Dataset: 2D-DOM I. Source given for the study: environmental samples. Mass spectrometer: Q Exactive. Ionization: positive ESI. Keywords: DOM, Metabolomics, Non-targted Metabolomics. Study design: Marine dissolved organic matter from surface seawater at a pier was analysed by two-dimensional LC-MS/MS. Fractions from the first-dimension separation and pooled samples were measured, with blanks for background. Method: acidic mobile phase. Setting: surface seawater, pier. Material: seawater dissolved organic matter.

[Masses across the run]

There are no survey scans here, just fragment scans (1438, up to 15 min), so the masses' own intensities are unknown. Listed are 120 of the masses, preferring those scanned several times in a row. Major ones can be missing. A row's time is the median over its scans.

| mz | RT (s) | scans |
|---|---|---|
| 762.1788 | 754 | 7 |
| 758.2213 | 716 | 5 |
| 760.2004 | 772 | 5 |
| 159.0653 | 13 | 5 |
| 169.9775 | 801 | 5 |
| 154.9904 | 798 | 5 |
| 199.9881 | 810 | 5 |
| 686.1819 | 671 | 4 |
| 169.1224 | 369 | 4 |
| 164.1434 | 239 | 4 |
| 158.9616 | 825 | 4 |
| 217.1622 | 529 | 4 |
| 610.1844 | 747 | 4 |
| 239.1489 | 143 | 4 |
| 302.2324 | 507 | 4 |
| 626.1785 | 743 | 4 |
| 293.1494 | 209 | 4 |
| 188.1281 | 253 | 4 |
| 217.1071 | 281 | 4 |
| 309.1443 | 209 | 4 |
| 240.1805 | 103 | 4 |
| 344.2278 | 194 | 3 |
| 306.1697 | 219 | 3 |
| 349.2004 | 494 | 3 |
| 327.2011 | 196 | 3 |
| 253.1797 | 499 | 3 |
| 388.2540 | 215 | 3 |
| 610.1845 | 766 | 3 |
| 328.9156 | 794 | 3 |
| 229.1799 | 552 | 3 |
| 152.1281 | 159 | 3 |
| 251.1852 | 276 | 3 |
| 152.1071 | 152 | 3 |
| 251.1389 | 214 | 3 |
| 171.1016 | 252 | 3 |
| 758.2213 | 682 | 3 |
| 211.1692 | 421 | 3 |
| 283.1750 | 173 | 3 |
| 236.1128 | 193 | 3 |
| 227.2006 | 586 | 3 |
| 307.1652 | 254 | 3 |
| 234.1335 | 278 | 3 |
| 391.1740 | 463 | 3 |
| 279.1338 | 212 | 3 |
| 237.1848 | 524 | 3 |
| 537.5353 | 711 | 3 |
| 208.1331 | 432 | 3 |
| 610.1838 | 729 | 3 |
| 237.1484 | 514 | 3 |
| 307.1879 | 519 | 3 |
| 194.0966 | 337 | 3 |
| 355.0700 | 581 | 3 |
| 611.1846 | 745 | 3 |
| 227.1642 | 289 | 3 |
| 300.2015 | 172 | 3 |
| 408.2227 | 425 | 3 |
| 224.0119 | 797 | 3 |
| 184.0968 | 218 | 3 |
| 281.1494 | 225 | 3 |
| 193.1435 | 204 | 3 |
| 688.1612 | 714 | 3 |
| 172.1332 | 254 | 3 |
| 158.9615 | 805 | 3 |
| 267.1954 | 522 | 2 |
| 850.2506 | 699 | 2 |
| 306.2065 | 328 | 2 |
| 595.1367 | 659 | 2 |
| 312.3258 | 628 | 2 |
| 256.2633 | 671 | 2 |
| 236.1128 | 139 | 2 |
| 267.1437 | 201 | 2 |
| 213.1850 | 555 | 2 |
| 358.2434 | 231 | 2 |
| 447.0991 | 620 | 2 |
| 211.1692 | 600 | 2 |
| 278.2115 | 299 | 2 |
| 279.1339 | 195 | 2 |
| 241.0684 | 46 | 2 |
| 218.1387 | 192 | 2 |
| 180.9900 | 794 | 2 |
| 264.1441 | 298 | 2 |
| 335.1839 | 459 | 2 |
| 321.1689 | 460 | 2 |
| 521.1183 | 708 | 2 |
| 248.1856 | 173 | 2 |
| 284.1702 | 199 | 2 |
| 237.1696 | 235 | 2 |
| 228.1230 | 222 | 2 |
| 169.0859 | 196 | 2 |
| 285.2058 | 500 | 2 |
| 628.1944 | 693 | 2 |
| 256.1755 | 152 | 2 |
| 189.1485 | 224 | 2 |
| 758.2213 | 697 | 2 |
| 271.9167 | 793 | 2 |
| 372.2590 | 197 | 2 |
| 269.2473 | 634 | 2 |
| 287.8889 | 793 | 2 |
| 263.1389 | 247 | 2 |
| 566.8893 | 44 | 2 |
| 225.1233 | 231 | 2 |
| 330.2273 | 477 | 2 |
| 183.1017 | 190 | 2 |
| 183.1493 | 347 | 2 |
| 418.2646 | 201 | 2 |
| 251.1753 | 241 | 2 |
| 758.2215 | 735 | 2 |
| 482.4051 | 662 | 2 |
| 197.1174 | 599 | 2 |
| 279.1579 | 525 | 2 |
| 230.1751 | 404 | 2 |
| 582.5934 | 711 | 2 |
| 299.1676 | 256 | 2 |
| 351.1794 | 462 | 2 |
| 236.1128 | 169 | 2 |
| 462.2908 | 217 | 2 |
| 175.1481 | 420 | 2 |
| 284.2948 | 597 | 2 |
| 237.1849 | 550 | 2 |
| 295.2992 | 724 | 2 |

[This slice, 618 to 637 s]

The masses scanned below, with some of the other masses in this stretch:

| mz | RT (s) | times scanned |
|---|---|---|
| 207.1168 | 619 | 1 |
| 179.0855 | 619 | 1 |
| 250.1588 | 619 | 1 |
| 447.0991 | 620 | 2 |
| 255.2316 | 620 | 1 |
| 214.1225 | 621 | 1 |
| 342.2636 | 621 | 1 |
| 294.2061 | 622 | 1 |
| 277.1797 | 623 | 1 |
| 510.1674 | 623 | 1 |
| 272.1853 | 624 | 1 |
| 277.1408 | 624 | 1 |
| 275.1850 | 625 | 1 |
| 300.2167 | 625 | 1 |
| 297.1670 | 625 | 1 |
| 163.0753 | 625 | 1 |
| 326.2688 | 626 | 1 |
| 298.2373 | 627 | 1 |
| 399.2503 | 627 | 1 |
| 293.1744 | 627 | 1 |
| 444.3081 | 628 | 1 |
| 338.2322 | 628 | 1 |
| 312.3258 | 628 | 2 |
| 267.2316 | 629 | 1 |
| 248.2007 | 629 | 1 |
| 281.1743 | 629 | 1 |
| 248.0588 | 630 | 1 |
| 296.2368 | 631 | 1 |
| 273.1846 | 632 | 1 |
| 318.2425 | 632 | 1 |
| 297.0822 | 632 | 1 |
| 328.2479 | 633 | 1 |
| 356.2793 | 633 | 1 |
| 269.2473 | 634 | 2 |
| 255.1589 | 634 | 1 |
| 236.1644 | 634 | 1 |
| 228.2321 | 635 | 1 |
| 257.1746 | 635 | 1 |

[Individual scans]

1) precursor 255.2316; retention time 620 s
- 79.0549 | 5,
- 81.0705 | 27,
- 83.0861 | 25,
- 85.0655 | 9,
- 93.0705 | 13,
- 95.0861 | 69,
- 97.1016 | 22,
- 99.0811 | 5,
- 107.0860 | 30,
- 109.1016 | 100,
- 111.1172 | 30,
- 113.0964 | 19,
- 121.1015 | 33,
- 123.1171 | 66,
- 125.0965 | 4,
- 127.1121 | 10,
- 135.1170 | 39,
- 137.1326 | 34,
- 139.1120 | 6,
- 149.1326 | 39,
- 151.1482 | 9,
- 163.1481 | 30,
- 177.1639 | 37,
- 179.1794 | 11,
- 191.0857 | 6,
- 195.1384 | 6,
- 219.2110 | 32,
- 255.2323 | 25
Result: The ion is C16H31O2+. Confidence 1.00.
Annotated peaks:
- 255.2323 C16H31O2+ (precursor)
- 219.2110 C16H27+
- 179.1794 C13H23+
- 177.1639 C13H21+
- 151.1482 C11H19+
- 139.1120 C9H15O+
- 137.1326 C10H17+
- 135.1170 C10H15+
- 127.1121 C8H15O+
- 125.0965 C8H13O+
- 123.1171 C9H15+
- 121.1015 C9H13+
- 113.0964 C7H13O+
- 111.1172 C8H15+
- 109.1016 C8H13+
- 107.0860 C8H11+
- 99.0811 C6H11O+
- 97.1016 C7H13+
- 95.0861 C7H11+
- 93.0705 C7H9+
- 85.0655 C5H9O+
- 83.0861 C6H11+
- 81.0705 C6H9+
- 79.0549 C6H7+

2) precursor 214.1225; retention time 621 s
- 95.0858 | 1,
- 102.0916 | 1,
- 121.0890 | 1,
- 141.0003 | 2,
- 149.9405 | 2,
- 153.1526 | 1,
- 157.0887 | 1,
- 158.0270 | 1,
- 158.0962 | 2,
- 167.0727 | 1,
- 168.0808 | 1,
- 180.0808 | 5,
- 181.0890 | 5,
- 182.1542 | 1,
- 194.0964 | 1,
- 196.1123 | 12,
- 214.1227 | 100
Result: Ion C14H16NO+, likely [M+H]+ of C14H15NO; structure open. Confidence 0.92.
Annotated peaks:
- 214.1227 C14H16NO+ (precursor)
- 196.1123 C14H14N+
- 181.0890 C13H11N+•
- 180.0808 C13H10N+
- 168.0808 C12H10N+
- 158.0962 C11H12N+
- 121.0890 C8H11N+•
- 95.0858 C7H11+

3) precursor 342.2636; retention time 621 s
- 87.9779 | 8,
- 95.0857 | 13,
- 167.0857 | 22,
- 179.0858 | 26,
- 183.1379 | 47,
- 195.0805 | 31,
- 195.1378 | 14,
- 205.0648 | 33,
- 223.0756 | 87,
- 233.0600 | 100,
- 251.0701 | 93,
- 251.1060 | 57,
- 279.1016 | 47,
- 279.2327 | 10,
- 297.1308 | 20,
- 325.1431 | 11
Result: Ion formula probably C19H36NO4+. Another ion of the same compound would help confirm this. Much of the strong signal is not assigned to this ion.

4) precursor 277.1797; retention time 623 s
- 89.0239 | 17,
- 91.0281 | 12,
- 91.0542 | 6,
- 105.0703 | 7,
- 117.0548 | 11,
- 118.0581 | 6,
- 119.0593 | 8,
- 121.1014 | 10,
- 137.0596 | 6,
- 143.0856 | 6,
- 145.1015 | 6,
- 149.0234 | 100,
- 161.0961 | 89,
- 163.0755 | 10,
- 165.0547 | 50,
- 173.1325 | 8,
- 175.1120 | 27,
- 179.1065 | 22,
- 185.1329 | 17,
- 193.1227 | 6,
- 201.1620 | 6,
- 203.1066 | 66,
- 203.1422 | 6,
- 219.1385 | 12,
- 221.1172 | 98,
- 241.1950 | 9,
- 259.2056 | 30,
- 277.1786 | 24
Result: The ion is C17H25O3+. Confidence 1.00.
Annotated peaks:
- 277.1786 C17H25O3+ (precursor)
- 221.1172 C13H17O3+
- 219.1385 C14H19O2+
- 203.1066 C13H15O2+
- 193.1227 C12H17O2+
- 185.1329 C14H17+
- 179.1065 C11H15O2+
- 175.1120 C12H15O+
- 173.1325 C13H17+
- 165.0547 C9H9O3+
- 163.0755 C10H11O2+
- 161.0961 C11H13O+
- 149.0234 C8H5O3+
- 145.1015 C11H13+
- 143.0856 C11H11+
- 137.0596 C8H9O2+
- 121.1014 C9H13+
- 117.0548 C5H9O3+
- 105.0703 C8H9+
- 91.0542 C7H7+
- 89.0239 C3H5O3+

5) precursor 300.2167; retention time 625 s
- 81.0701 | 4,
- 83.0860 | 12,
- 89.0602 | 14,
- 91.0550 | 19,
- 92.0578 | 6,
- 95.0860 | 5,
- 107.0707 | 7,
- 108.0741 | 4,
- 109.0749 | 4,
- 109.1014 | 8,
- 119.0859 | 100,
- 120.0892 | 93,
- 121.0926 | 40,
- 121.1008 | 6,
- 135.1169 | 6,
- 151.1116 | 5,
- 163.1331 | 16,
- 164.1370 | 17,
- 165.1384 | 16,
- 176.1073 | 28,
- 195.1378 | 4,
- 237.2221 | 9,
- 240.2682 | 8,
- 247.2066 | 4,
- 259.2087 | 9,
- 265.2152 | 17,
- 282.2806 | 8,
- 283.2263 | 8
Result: Ion formula probably C16H30NO4+.

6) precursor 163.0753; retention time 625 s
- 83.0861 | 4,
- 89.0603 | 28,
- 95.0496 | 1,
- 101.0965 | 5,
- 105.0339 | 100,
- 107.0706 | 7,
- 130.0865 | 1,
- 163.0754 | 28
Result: The ion is C10H11O2+. Confidence 1.00.
Annotated peaks:
- 163.0754 C10H11O2+ (precursor)
- 105.0339 C7H5O+

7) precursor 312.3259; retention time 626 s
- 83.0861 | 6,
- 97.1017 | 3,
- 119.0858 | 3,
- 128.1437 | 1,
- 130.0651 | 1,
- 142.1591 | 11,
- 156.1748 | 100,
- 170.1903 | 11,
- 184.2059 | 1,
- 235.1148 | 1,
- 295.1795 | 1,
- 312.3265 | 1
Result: The ion is C20H42NO+. Confidence 0.99.
Annotated peaks:
- 312.3265 C20H42NO+ (precursor)
- 170.1903 C11H24N+
- 156.1748 C10H22N+
- 142.1591 C9H20N+
- 83.0861 C6H11+

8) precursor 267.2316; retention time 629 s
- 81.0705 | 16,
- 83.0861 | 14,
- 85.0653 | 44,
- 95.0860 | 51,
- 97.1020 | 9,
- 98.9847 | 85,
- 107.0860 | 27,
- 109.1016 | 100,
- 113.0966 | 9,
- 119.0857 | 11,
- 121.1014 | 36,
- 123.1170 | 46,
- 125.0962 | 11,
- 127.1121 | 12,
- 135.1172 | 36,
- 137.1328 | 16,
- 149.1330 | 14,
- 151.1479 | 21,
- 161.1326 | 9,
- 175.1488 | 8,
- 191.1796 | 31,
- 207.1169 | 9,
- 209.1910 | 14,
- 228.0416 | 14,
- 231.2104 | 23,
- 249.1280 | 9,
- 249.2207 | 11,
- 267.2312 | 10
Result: Ion C17H31O2+, likely [M+H]+ of C17H30O2; structure open. Confidence 0.77.
Annotated peaks:
- 267.2312 C17H31O2+ (precursor)
- 231.2104 C17H27+
- 209.1910 C14H25O+
- 191.1796 C14H23+
- 151.1479 C11H19+
- 149.1330 C11H17+
- 137.1328 C10H17+
- 135.1172 C10H15+
- 127.1121 C8H15O+
- 125.0962 C8H13O+
- 123.1170 C9H15+
- 121.1014 C9H13+
- 119.0857 C9H11+
- 113.0966 C7H13O+
- 109.1016 C8H13+
- 107.0860 C8H11+
- 97.1020 C7H13+
- 95.0860 C7H11+
- 85.0653 C5H9O+
- 83.0861 C6H11+
- 81.0705 C6H9+

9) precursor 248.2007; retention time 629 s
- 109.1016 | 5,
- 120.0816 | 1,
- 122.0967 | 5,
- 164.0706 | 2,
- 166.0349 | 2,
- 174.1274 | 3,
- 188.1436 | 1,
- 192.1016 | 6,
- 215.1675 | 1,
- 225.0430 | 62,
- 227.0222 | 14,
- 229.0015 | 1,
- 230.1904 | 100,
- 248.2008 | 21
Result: Ion C16H26NO+, likely [M+H]+ of C16H25NO; structure open. Confidence 0.98.
Annotated peaks:
- 248.2008 C16H26NO+ (precursor)
- 230.1904 C16H24N+
- 122.0967 C8H12N+
- 109.1016 C8H13+

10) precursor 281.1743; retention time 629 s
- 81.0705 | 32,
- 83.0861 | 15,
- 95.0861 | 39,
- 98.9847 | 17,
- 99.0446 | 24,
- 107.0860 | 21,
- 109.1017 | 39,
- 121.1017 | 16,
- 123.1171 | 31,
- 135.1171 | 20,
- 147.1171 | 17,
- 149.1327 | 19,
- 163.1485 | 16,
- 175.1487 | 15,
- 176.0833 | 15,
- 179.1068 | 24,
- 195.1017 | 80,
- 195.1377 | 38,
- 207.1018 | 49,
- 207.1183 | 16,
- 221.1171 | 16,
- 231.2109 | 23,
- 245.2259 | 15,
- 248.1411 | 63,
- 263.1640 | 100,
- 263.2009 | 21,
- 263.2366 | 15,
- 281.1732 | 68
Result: Ion C16H25O4+, likely [M+H]+ of C16H24O4; structure open. Confidence 0.76.
Annotated peaks:
- 281.1732 C16H25O4+ (precursor)
- 263.1640 C16H23O3+
- 248.1411 C15H20O3+•
- 221.1171 C13H17O3+
- 207.1018 C12H15O3+
- 195.1377 C12H19O2+
- 195.1017 C11H15O3+
- 179.1068 C11H15O2+
- 176.0833 C11H12O2+•
- 175.1487 C13H19+
- 163.1485 C12H19+
- 149.1327 C11H17+
- 147.1171 C11H15+
- 135.1171 C10H15+
- 123.1171 C9H15+
- 121.1017 C9H13+
- 109.1017 C8H13+
- 107.0860 C8H11+
- 99.0446 C5H7O2+
- 95.0861 C7H11+
- 83.0861 C6H11+
- 81.0705 C6H9+

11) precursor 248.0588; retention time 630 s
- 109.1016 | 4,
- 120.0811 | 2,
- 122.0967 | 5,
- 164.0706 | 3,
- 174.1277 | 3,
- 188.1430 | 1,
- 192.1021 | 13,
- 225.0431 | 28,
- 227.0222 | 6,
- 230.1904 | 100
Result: Likely siloxane background ion. A better scan would help confirm this. Confidence 0.93.

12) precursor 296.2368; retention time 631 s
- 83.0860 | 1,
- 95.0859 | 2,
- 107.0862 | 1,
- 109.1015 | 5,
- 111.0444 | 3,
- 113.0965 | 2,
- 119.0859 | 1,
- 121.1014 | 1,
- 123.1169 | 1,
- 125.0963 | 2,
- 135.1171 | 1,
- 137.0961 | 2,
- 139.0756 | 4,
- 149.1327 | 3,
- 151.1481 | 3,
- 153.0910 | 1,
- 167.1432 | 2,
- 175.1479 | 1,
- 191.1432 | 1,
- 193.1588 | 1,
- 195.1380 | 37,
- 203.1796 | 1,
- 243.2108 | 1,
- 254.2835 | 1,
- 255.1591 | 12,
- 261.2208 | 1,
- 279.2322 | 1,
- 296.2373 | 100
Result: Small ions: 151.1481 C11H19+, 149.1327 C11H17+, 109.1015 C8H13+, 95.0859 C7H11+. No formula scored well. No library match.

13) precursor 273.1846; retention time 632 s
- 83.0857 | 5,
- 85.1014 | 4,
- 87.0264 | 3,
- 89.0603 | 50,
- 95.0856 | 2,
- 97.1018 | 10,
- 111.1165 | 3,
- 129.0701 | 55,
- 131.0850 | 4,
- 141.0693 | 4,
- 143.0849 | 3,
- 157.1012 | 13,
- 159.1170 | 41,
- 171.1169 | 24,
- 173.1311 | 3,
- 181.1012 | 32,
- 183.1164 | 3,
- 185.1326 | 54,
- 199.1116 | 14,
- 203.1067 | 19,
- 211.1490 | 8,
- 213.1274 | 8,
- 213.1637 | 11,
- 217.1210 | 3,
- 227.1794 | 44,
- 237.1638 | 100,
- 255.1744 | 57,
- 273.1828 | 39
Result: The ion is C18H25O2+. Confidence 1.00.
Annotated peaks:
- 273.1828 C18H25O2+ (precursor)
- 255.1744 C18H23O+
- 237.1638 C18H21+
- 227.1794 C17H23+
- 213.1637 C16H21+
- 213.1274 C15H17O+
- 211.1490 C16H19+
- 203.1067 C13H15O2+
- 199.1116 C14H15O+
- 185.1326 C14H17+
- 171.1169 C13H15+
- 159.1170 C12H15+
- 157.1012 C12H13+
- 129.0701 C10H9+
- 97.1018 C7H13+
- 83.0857 C6H11+

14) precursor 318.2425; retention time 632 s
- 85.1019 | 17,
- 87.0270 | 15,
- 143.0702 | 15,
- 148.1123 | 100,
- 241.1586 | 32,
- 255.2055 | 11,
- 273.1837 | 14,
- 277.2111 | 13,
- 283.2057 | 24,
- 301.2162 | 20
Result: The ion is C20H32NO2+. Confidence 1.00.
Annotated peaks:
- 301.2162 C20H29O2+
- 283.2057 C20H27O+
- 241.1586 C17H21O+
- 148.1123 C10H14N+
- 85.1019 C6H13+

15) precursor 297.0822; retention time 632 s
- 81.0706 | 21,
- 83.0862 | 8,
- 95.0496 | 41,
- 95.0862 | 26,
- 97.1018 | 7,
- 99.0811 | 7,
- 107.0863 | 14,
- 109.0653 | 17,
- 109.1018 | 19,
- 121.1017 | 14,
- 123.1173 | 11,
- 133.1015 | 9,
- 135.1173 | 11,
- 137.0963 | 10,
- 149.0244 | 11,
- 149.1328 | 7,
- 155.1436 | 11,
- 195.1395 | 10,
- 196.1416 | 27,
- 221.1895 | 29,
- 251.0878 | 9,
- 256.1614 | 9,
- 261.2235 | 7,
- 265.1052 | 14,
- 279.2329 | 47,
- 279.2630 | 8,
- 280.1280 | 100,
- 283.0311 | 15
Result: Small ions: 95.0862 C7H11+, 95.0496 C6H7O+, 83.0862 C6H11+, 81.0706 C6H9+. No formula scored well. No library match.

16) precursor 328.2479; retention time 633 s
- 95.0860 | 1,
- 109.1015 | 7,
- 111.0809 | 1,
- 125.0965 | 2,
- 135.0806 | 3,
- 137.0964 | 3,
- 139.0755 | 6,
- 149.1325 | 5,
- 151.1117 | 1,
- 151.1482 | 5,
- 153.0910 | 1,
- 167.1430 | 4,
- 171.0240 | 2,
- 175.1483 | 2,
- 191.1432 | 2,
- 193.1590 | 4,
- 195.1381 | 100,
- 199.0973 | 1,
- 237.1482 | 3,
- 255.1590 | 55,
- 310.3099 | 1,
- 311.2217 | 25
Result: The ion is C18H34NO4+. Confidence 0.99.
Annotated peaks:
- 311.2217 C18H31O4+
- 255.1590 C14H23O4+
- 195.1381 C12H19O2+
- 193.1590 C13H21O+
- 151.1482 C11H19+
- 149.1325 C11H17+
- 139.0755 C8H11O2+
- 109.1015 C8H13+

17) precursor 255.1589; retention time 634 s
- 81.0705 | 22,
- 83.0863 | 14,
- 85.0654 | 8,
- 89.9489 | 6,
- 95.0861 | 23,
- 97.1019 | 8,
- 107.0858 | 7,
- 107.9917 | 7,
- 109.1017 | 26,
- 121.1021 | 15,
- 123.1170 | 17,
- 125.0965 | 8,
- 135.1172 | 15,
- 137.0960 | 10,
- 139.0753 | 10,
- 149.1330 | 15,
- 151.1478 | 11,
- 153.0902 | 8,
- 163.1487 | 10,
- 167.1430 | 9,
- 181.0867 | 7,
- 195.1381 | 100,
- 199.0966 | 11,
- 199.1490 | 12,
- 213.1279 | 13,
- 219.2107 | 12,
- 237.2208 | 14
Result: Ion C14H23O4+, likely [M+H]+ of C14H22O4; structure open. Confidence 0.84.
Candidates for C14H22O4 [M+H]+, with the chance of each:
- ditert-butyl (2Z,4E)-hexa-2,4-dienedioate, CC(C)(C)OC(=O)C=CC=CC(=O)OC(C)(C)C (0.06)
- bis(3-methylbut-2-enyl) butanedioate, CC(C)=CCOC(=O)CCC(=O)OCC=C(C)C (0.04)
- something else (0.90)
Annotated peaks:
- 199.0966 C10H15O4+
- 195.1381 C12H19O2+
- 181.0867 C10H13O3+
- 167.1430 C11H19O+
- 163.1487 C12H19+
- 151.1478 C11H19+
- 149.1330 C11H17+
- 139.0753 C8H11O2+
- 137.0960 C9H13O+
- 135.1172 C10H15+
- 125.0965 C8H13O+
- 123.1170 C9H15+
- 121.1021 C9H13+
- 109.1017 C8H13+
- 107.0858 C8H11+
- 97.1019 C7H13+
- 95.0861 C7H11+
- 85.0654 C5H9O+
- 83.0863 C6H11+
- 81.0705 C6H9+

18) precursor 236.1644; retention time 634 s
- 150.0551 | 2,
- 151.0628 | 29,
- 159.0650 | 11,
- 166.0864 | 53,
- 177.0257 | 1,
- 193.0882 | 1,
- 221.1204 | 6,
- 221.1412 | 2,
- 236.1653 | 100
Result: Tentatively Padimate A, CCCCCOC(=O)c1ccc(N(C)C)cc1 (C14H21NO2, [M+H]+). Confidence 0.63. Class: Benzene and substituted derivatives.
Candidates for C14H21NO2 [M+H]+, with the chance of each:
- Padimate A, CCCCCOC(=O)c1ccc(N(C)C)cc1 (0.78)
- 3-methylbutyl 3-(dimethylamino)benzoate, CC(C)CCOC(=O)c1cccc(N(C)C)c1 (0.04)
- something else (0.18)
Annotated peaks:
- 236.1653 C14H22NO2+ (precursor)
- 166.0864 C9H12NO2+
- 151.0628 C8H9NO2+•

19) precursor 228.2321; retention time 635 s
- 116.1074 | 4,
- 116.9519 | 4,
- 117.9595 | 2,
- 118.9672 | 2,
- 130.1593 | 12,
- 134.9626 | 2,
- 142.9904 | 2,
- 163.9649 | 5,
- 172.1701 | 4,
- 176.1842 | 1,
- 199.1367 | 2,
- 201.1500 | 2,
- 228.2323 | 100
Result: Ion C14H30NO+, likely [M+H]+ of C14H29NO; structure open.

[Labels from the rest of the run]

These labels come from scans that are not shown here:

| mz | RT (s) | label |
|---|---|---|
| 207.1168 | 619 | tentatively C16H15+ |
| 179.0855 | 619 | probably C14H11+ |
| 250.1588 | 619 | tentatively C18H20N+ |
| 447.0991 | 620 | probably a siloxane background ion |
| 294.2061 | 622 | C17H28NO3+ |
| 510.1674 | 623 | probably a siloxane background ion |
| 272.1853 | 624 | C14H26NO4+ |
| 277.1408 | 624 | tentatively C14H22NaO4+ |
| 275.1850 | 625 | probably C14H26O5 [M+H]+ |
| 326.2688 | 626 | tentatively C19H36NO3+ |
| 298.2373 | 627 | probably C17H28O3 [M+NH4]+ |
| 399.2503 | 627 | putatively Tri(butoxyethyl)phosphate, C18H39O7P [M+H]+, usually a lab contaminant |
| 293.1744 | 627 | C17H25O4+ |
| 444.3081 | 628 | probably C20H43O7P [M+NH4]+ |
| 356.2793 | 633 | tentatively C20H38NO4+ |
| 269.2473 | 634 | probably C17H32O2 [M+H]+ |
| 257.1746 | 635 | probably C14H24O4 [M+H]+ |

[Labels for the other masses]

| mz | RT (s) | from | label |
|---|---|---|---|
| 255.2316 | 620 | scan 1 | C16H31O2+ |
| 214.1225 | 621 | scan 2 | probably C14H15NO [M+H]+ |
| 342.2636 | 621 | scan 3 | tentatively C19H36NO4+ (the spectrum may be mixed) |
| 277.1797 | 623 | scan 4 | C17H25O3+ |
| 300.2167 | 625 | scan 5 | tentatively C16H30NO4+ |
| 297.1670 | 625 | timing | probably [M+Na]+ of the molecule that gives 275.1850 (C14H26O5) |
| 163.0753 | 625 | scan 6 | C10H11O2+ |
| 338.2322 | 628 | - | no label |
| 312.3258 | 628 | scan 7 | C20H42NO+ |
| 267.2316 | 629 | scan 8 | probably C17H30O2 [M+H]+ |
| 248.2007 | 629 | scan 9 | probably C16H25NO [M+H]+ |
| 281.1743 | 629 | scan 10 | probably C16H24O4 [M+H]+ |
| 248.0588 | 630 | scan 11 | probably a siloxane background ion |
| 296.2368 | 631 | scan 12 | no label |
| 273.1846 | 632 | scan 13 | C18H25O2+ |
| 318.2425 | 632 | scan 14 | C20H32NO2+ |
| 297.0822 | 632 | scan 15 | no label |
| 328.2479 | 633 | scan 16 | C18H34NO4+ |
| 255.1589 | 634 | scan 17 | probably C14H22O4 [M+H]+ |
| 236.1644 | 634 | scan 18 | tentatively Padimate A, C14H21NO2 [M+H]+ |
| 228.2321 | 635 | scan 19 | probably C14H29NO [M+H]+ |

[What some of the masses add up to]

- At 625 s, 2 masses probably come from one molecule, C14H26O5: 275.1850 [M+H]+ and 297.1670 [M+Na]+.